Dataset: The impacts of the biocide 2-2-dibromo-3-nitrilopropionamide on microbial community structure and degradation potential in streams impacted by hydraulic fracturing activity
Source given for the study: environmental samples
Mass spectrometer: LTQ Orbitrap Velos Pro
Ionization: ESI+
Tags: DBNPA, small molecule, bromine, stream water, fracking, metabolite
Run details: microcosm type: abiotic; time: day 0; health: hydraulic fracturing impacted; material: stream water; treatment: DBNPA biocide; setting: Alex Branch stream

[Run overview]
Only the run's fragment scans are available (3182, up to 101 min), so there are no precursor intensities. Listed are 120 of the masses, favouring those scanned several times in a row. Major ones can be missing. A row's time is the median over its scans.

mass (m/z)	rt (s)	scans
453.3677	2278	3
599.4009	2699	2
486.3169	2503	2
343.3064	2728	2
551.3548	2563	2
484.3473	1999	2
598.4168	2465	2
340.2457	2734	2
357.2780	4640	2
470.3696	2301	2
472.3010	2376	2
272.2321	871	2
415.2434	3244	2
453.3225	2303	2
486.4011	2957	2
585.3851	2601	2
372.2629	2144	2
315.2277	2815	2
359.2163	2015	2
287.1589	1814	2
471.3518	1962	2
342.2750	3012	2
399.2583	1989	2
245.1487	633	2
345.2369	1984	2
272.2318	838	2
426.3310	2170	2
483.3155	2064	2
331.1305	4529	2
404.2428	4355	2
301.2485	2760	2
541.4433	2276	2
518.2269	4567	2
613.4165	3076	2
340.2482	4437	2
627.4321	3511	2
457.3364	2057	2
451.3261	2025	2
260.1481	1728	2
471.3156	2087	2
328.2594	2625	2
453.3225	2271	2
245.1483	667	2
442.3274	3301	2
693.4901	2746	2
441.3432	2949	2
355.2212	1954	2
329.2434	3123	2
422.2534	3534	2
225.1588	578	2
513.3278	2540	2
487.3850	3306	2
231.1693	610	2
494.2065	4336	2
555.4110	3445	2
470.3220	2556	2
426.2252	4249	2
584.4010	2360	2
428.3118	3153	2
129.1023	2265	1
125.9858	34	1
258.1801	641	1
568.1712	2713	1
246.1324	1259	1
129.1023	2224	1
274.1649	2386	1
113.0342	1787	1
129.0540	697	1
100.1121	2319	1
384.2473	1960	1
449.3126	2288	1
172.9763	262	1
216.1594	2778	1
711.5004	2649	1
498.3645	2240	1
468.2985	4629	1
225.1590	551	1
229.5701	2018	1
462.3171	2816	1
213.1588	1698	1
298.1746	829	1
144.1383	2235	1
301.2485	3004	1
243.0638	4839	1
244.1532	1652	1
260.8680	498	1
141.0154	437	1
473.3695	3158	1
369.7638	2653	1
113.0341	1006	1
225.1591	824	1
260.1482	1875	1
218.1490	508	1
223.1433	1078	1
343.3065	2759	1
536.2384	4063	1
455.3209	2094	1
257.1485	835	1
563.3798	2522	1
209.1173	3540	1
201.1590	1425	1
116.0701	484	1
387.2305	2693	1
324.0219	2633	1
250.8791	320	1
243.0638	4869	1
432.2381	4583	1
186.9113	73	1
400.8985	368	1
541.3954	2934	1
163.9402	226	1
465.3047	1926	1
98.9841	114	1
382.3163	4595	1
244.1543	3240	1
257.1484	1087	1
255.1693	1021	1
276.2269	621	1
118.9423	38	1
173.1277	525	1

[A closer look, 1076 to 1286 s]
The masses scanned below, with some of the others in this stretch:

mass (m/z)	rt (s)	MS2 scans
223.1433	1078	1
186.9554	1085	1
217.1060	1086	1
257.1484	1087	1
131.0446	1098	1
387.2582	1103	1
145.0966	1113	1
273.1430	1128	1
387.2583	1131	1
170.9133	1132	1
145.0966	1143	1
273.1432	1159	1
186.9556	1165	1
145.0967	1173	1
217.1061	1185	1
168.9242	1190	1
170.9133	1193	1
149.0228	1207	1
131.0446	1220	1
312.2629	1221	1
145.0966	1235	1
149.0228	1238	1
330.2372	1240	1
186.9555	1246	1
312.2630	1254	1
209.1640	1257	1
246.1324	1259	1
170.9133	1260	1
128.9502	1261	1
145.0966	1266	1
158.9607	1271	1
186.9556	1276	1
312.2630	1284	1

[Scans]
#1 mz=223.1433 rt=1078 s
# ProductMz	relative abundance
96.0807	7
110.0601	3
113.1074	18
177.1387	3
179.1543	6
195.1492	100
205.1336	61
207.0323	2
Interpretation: Ion formula C12H19N2O2+; adduct and structure open.
Fragment ions:
- m/z 96.0807 C6H10N+
- m/z 113.1074 C6H13N2+
- m/z 179.1543 C11H19N2+ (loss of CO2)
- m/z 195.1492 C11H19N2O+ (loss of CO)
- m/z 205.1336 C12H17N2O+ (loss of H2O)

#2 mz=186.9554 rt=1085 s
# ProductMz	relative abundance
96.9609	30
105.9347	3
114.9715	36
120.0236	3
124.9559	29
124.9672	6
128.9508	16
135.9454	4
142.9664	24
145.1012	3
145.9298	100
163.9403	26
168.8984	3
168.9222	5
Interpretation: Reads as inorganic or metal-containing ion.

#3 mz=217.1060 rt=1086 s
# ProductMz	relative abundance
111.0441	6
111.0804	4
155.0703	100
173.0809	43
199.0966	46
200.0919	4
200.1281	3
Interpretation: Ion formula probably C10H17O5+. The call may need more than this one scan.
Fragment ions:
- m/z 111.0441 C6H7O2+
- m/z 111.0804 C7H11O+
- m/z 155.0703 C8H11O3+ (loss of C2H6O2)
- m/z 173.0809 C8H13O4+ (loss of C2H4O)
- m/z 199.0966 C10H15O4+ (loss of H2O)
Candidates, with the chance of each:
- bis(2-hydroxyethyl) hexanedioate, O=C(CCCCC(=O)OCCO)OCCO as [M+H-H2O]+ (0.09)
- Lactone G (AA-DEG), O=C1CCCCC(=O)OCCOCCO1 as [M+H]+ (0.09)
- 6-[2-(2-hydroxyethoxy)ethoxy]-6-oxohexanoic acid, O=C(O)CCCCC(=O)OCCOCCO as [M+H-H2O]+ (0.06)
- something else (0.76)

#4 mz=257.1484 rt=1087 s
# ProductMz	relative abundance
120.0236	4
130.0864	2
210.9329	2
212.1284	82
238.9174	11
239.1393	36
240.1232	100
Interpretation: Ion formula probably C12H21N2O4+.
Fragment ions:
- m/z 212.1284 C11H18NO3+ (loss of CH3NO)
- m/z 239.1393 C12H19N2O3+ (loss of H2O)
- m/z 240.1232 C12H18NO4+ (loss of NH3)

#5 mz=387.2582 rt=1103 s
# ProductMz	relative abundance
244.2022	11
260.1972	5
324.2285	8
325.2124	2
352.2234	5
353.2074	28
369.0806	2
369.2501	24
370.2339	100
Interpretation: C18H35N4O5+; most likely C18H34N4O5 as [M+H]+. No structure assigned. Likely class: Carboxylic acids and derivatives.
Fragment ions:
- m/z 244.2022 C12H26N3O2+
- m/z 260.1972 C12H26N3O3+
- m/z 324.2285 C17H30N3O3+ (loss of CH5NO2)
- m/z 352.2234 C18H30N3O4+ (loss of H2O + NH3)
- m/z 369.2501 C18H33N4O4+ (loss of H2O)
- m/z 370.2339 C18H32N3O5+ (loss of NH3)

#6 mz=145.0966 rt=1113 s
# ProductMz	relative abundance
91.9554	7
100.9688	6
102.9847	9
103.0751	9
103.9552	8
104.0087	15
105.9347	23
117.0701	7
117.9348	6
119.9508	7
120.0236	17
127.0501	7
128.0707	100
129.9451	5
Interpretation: C6H13N2O2+; most likely C6H12N2O2 as [M+H]+. No structure assigned.
Fragment ions:
- m/z 103.0751 C5H11O2+ (loss of CH2N2)
- m/z 128.0707 C6H10NO2+ (loss of NH3)
Candidates for C6H12N2O2 [M+H]+, with the chance of each:
- Adipamide, NC(=O)CCCCC(N)=O (0.15)
- 3-methylpentanediamide, CC(CC(N)=O)CC(N)=O (0.03)
- something else (0.82)

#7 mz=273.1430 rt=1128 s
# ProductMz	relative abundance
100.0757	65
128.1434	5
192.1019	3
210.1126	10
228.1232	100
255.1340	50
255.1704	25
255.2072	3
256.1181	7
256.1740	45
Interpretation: Ion formula probably C12H21N2O5+.
Fragment ions:
- m/z 100.0757 C5H10NO+
- m/z 128.1434 C8H18N+
- m/z 210.1126 C11H16NO3+ (loss of CH5NO2)
- m/z 228.1232 C11H18NO4+ (loss of CH3NO)
- m/z 255.1340 C12H19N2O4+ (loss of H2O)
- m/z 256.1181 C12H18NO5+ (loss of NH3)

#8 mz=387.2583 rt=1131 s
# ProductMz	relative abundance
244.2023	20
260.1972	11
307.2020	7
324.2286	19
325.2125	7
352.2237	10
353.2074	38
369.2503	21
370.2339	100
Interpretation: C18H35N4O5+; most likely C18H34N4O5 as [M+H]+. No structure assigned. Likely class: Carboxylic acids and derivatives.
Fragment ions:
- m/z 244.2023 C12H26N3O2+
- m/z 260.1972 C12H26N3O3+
- m/z 307.2020 C17H27N2O3+
- m/z 324.2286 C17H30N3O3+ (loss of CH5NO2)
- m/z 325.2125 C17H29N2O4+ (loss of CH6N2O)
- m/z 352.2237 C18H30N3O4+ (loss of H2O + NH3)
- m/z 369.2503 C18H33N4O4+ (loss of H2O)
- m/z 370.2339 C18H32N3O5+ (loss of NH3)

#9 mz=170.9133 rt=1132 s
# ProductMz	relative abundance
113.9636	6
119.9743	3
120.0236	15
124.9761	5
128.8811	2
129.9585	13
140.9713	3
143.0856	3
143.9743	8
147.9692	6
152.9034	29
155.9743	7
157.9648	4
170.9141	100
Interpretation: Reads as inorganic or metal-containing ion.

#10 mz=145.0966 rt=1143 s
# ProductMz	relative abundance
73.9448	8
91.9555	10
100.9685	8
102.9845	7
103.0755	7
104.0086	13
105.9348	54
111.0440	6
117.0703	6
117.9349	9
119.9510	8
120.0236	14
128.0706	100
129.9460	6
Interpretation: C6H13N2O2+; most likely C6H12N2O2 as [M+H]+. No structure assigned.
Fragment ions:
- m/z 103.0755 C5H11O2+ (loss of CH2N2)
- m/z 128.0706 C6H10NO2+ (loss of NH3)
Candidates for C6H12N2O2 [M+H]+, with the chance of each:
- Adipamide, NC(=O)CCCCC(N)=O (0.15)
- 3-methylpentanediamide, CC(CC(N)=O)CC(N)=O (0.03)
- something else (0.82)

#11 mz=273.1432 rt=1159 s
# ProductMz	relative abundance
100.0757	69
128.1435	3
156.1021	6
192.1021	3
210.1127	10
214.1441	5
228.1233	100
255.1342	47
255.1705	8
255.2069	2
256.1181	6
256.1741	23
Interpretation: Ion formula probably C12H21N2O5+.
Fragment ions:
- m/z 100.0757 C5H10NO+
- m/z 156.1021 C8H14NO2+
- m/z 210.1127 C11H16NO3+ (loss of CH5NO2)
- m/z 214.1441 C11H20NO3+ (loss of CHNO2)
- m/z 228.1233 C11H18NO4+ (loss of CH3NO)
- m/z 255.1342 C12H19N2O4+ (loss of H2O)
- m/z 256.1181 C12H18NO5+ (loss of NH3)

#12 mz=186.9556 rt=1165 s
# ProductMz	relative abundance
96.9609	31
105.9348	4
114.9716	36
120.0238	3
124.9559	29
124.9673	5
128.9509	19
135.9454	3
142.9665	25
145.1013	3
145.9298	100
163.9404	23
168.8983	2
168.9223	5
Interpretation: Reads as inorganic or metal-containing ion.

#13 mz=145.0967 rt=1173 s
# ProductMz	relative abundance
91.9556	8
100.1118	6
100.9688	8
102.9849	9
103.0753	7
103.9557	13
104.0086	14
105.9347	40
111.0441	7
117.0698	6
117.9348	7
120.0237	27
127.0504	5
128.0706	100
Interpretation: C6H13N2O2+; most likely C6H12N2O2 as [M+H]+. No structure assigned.
Fragment ions:
- m/z 103.0753 C5H11O2+ (loss of CH2N2)
- m/z 128.0706 C6H10NO2+ (loss of NH3)
Candidates for C6H12N2O2 [M+H]+, with the chance of each:
- Adipamide, NC(=O)CCCCC(N)=O (0.15)
- 3-methylpentanediamide, CC(CC(N)=O)CC(N)=O (0.03)
- something else (0.82)

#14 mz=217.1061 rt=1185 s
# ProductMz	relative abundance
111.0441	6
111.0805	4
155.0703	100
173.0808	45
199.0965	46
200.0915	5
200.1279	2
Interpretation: Ion formula probably C10H17O5+. The call may need more than this one scan.
Fragment ions:
- m/z 111.0441 C6H7O2+
- m/z 111.0805 C7H11O+
- m/z 155.0703 C8H11O3+ (loss of C2H6O2)
- m/z 173.0808 C8H13O4+ (loss of C2H4O)
- m/z 199.0965 C10H15O4+ (loss of H2O)
Candidates, with the chance of each:
- bis(2-hydroxyethyl) hexanedioate, O=C(CCCCC(=O)OCCO)OCCO as [M+H-H2O]+ (0.09)
- Lactone G (AA-DEG), O=C1CCCCC(=O)OCCOCCO1 as [M+H]+ (0.09)
- 6-[2-(2-hydroxyethoxy)ethoxy]-6-oxohexanoic acid, O=C(O)CCCCC(=O)OCCOCCO as [M+H-H2O]+ (0.06)
- something else (0.76)

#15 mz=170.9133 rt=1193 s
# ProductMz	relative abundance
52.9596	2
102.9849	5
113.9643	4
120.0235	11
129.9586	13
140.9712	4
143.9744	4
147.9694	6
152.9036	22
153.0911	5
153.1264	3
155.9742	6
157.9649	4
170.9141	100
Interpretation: Reads as inorganic or metal-containing ion.

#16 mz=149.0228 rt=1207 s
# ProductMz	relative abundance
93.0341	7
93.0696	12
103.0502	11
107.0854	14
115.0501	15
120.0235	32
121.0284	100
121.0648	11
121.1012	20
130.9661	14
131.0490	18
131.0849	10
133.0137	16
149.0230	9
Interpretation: Ion formula probably C8H5O3+. Much of the strong signal is not assigned to this ion.

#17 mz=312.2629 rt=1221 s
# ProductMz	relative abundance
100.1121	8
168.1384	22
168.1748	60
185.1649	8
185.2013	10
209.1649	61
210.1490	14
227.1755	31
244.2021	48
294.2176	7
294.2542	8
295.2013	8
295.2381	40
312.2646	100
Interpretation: C17H34N3O2+; most likely C17H33N3O2 as [M+H]+. No structure assigned.
Fragment ions:
- m/z 100.1121 C6H14N+
- m/z 168.1384 C10H18NO+
- m/z 168.1748 C11H22N+
- m/z 185.1649 C10H21N2O+
- m/z 185.2013 C11H25N2+
- m/z 209.1649 C12H21N2O+
- m/z 210.1490 C12H20NO2+
- m/z 227.1755 C12H23N2O2+ (loss of C5H11N)
- m/z 244.2021 C12H26N3O2+ (loss of C5H8)
- m/z 294.2542 C17H32N3O+ (loss of H2O)
- m/z 295.2381 C17H31N2O2+ (loss of NH3)
- m/z 312.2646 precursor

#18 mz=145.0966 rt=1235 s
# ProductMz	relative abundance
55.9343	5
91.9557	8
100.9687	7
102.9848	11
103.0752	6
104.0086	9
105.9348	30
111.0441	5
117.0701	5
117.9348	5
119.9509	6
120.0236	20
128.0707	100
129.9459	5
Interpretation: C6H13N2O2+; most likely C6H12N2O2 as [M+H]+. No structure assigned.
Fragment ions:
- m/z 103.0752 C5H11O2+ (loss of CH2N2)
- m/z 128.0707 C6H10NO2+ (loss of NH3)
Candidates for C6H12N2O2 [M+H]+, with the chance of each:
- Adipamide, NC(=O)CCCCC(N)=O (0.15)
- 3-methylpentanediamide, CC(CC(N)=O)CC(N)=O (0.03)
- something else (0.82)

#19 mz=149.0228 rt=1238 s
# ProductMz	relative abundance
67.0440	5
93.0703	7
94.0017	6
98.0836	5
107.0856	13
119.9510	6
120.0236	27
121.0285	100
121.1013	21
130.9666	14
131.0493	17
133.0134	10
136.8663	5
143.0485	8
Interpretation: Ion formula probably C8H5O3+. Much of the strong signal is not assigned to this ion.

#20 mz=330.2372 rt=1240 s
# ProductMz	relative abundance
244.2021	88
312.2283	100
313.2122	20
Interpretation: Ion formula C16H32N3O4+; adduct and structure open.
Fragment ions:
- m/z 244.2021 C12H26N3O2+ (loss of C4H6O2)
- m/z 312.2283 C16H30N3O3+ (loss of H2O)
- m/z 313.2122 C16H29N2O4+ (loss of NH3)

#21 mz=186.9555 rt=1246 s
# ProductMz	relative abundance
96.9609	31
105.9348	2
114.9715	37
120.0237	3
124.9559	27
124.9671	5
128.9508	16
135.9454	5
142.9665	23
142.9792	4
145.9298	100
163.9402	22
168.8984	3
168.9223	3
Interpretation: Reads as inorganic or metal-containing ion.

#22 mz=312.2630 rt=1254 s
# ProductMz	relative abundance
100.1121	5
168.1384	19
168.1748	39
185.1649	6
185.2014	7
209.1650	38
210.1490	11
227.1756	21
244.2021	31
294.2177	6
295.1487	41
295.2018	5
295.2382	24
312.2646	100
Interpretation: C17H34N3O2+; most likely C17H33N3O2 as [M+H]+. No structure assigned.
Fragment ions:
- m/z 100.1121 C6H14N+
- m/z 168.1384 C10H18NO+
- m/z 168.1748 C11H22N+
- m/z 185.1649 C10H21N2O+
- m/z 185.2014 C11H25N2+
- m/z 209.1650 C12H21N2O+
- m/z 210.1490 C12H20NO2+
- m/z 227.1756 C12H23N2O2+ (loss of C5H11N)
- m/z 244.2021 C12H26N3O2+ (loss of C5H8)
- m/z 295.2382 C17H31N2O2+ (loss of NH3)
- m/z 312.2646 precursor

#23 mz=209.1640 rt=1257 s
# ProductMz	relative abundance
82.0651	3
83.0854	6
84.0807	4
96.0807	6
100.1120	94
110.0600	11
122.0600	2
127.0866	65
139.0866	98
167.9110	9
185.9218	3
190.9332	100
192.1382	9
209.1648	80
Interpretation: C12H21N2O+; most likely C12H20N2O as [M+H]+. No structure assigned.
Fragment ions:
- m/z 83.0854 C6H11+
- m/z 96.0807 C6H10N+
- m/z 100.1120 C6H14N+
- m/z 110.0600 C6H8NO+ (loss of C6H13N)
- m/z 127.0866 C6H11N2O+ (loss of C6H10)
- m/z 139.0866 C7H11N2O+ (loss of C5H10)
- m/z 192.1382 C12H18NO+ (loss of NH3)
- m/z 209.1648 precursor

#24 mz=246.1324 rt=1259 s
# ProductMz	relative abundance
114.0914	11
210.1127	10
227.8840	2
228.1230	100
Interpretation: C11H20NO5+; most likely C11H19NO5 as [M+H]+. No structure assigned.
Fragment ions:
- m/z 114.0914 C6H12NO+
- m/z 210.1127 C11H16NO3+ (loss of 2 H2O)
- m/z 228.1230 C11H18NO4+ (loss of H2O)
Candidates for C11H19NO5 [M+H]+, with the chance of each:
- 6-(4-carboxybutanoylamino)hexanoic acid, O=C(O)CCCCCNC(=O)CCCC(=O)O (in silico) (0.10)
- something else (0.90)

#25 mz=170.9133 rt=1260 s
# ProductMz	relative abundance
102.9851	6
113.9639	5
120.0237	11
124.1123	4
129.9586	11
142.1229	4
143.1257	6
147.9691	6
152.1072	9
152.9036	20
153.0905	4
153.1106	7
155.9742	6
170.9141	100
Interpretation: Mass differences fit H2O to 152.9036. No confident formula. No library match.

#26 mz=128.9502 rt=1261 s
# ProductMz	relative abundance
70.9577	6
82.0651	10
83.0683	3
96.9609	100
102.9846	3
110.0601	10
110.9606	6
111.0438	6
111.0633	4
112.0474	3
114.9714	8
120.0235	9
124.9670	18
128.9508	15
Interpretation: C2H3Cl2O2+; most likely C2H2Cl2O2 as [M+H]+. No structure assigned.

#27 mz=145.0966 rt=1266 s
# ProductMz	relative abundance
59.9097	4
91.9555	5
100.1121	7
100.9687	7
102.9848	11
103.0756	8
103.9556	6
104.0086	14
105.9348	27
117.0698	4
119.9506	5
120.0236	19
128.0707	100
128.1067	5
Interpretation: C6H13N2O2+; most likely C6H12N2O2 as [M+H]+. No structure assigned.
Fragment ions:
- m/z 103.0756 C5H11O2+ (loss of CH2N2)
- m/z 128.0707 C6H10NO2+ (loss of NH3)
Candidates for C6H12N2O2 [M+H]+, with the chance of each:
- Adipamide, NC(=O)CCCCC(N)=O (0.15)
- 3-methylpentanediamide, CC(CC(N)=O)CC(N)=O (0.03)
- something else (0.82)

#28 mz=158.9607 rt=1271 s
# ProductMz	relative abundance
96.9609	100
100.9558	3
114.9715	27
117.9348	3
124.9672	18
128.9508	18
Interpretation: Reads as inorganic or metal-containing ion.

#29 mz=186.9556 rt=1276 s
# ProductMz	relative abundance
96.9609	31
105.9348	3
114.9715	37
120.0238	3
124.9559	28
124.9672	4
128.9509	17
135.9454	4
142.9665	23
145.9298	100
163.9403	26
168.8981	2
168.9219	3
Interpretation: Reads as inorganic or metal-containing ion.

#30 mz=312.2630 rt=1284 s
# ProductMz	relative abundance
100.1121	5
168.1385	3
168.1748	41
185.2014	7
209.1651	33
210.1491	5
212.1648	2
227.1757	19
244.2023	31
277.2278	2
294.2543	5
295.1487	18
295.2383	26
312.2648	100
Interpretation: C17H34N3O2+; most likely C17H33N3O2 as [M+H]+. No structure assigned.
Fragment ions:
- m/z 100.1121 C6H14N+
- m/z 168.1385 C10H18NO+
- m/z 168.1748 C11H22N+
- m/z 185.2014 C11H25N2+
- m/z 209.1651 C12H21N2O+
- m/z 210.1491 C12H20NO2+
- m/z 212.1648 C12H22NO2+
- m/z 227.1757 C12H23N2O2+ (loss of C5H11N)
- m/z 244.2023 C12H26N3O2+ (loss of C5H8)
- m/z 277.2278 C17H29N2O+ (loss of H2O + NH3)
- m/z 294.2543 C17H32N3O+ (loss of H2O)
- m/z 295.2383 C17H31N2O2+ (loss of NH3)
- m/z 312.2648 precursor

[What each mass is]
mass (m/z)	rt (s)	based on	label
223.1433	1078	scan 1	C12H19N2O2+
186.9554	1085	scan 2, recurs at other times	probably an inorganic or metal-containing ion (perhaps background, or a peak's tail)
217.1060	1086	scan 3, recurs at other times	tentatively C10H17O5+ (perhaps background, or a peak's tail)
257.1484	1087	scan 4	tentatively C12H21N2O4+
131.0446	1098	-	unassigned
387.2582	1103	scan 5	probably C18H34N4O5 [M+H]+
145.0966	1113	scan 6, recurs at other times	probably C6H12N2O2 [M+H]+ (perhaps background, or a peak's tail)
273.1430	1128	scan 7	tentatively C12H21N2O5+
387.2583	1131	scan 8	probably C18H34N4O5 [M+H]+
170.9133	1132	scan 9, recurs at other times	probably an inorganic or metal-containing ion (perhaps background, or a peak's tail)
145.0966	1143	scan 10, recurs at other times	probably C6H12N2O2 [M+H]+ (perhaps background, or a peak's tail)
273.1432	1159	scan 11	tentatively C12H21N2O5+
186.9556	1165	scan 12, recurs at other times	probably an inorganic or metal-containing ion (perhaps background, or a peak's tail)
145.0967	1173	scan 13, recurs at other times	probably C6H12N2O2 [M+H]+ (perhaps background, or a peak's tail)
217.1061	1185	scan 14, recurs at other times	tentatively C10H17O5+ (perhaps background, or a peak's tail)
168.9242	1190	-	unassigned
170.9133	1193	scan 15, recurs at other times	probably an inorganic or metal-containing ion (perhaps background, or a peak's tail)
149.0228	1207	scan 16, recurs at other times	tentatively C8H5O3+ (the spectrum may be mixed) (perhaps background, or a peak's tail)
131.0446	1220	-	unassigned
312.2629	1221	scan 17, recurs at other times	probably C17H33N3O2 [M+H]+ (perhaps background, or a peak's tail)
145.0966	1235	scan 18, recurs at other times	probably C6H12N2O2 [M+H]+ (perhaps background, or a peak's tail)
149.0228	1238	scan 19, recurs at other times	tentatively C8H5O3+ (the spectrum may be mixed) (perhaps background, or a peak's tail)
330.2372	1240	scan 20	C16H32N3O4+
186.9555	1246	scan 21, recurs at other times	probably an inorganic or metal-containing ion (perhaps background, or a peak's tail)
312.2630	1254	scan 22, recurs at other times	probably C17H33N3O2 [M+H]+ (perhaps background, or a peak's tail)
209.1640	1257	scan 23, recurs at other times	probably C12H20N2O [M+H]+ (perhaps background, or a peak's tail)
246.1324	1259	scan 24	probably C11H19NO5 [M+H]+
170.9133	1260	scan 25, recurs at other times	unassigned (perhaps background, or a peak's tail)
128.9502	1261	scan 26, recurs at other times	probably C2H2Cl2O2 [M+H]+ (perhaps background, or a peak's tail)
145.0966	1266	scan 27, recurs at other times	probably C6H12N2O2 [M+H]+ (perhaps background, or a peak's tail)
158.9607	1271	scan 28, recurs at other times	probably an inorganic or metal-containing ion (perhaps background, or a peak's tail)
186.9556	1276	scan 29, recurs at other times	probably an inorganic or metal-containing ion (perhaps background, or a peak's tail)
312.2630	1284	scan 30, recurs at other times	probably C17H33N3O2 [M+H]+ (perhaps background, or a peak's tail)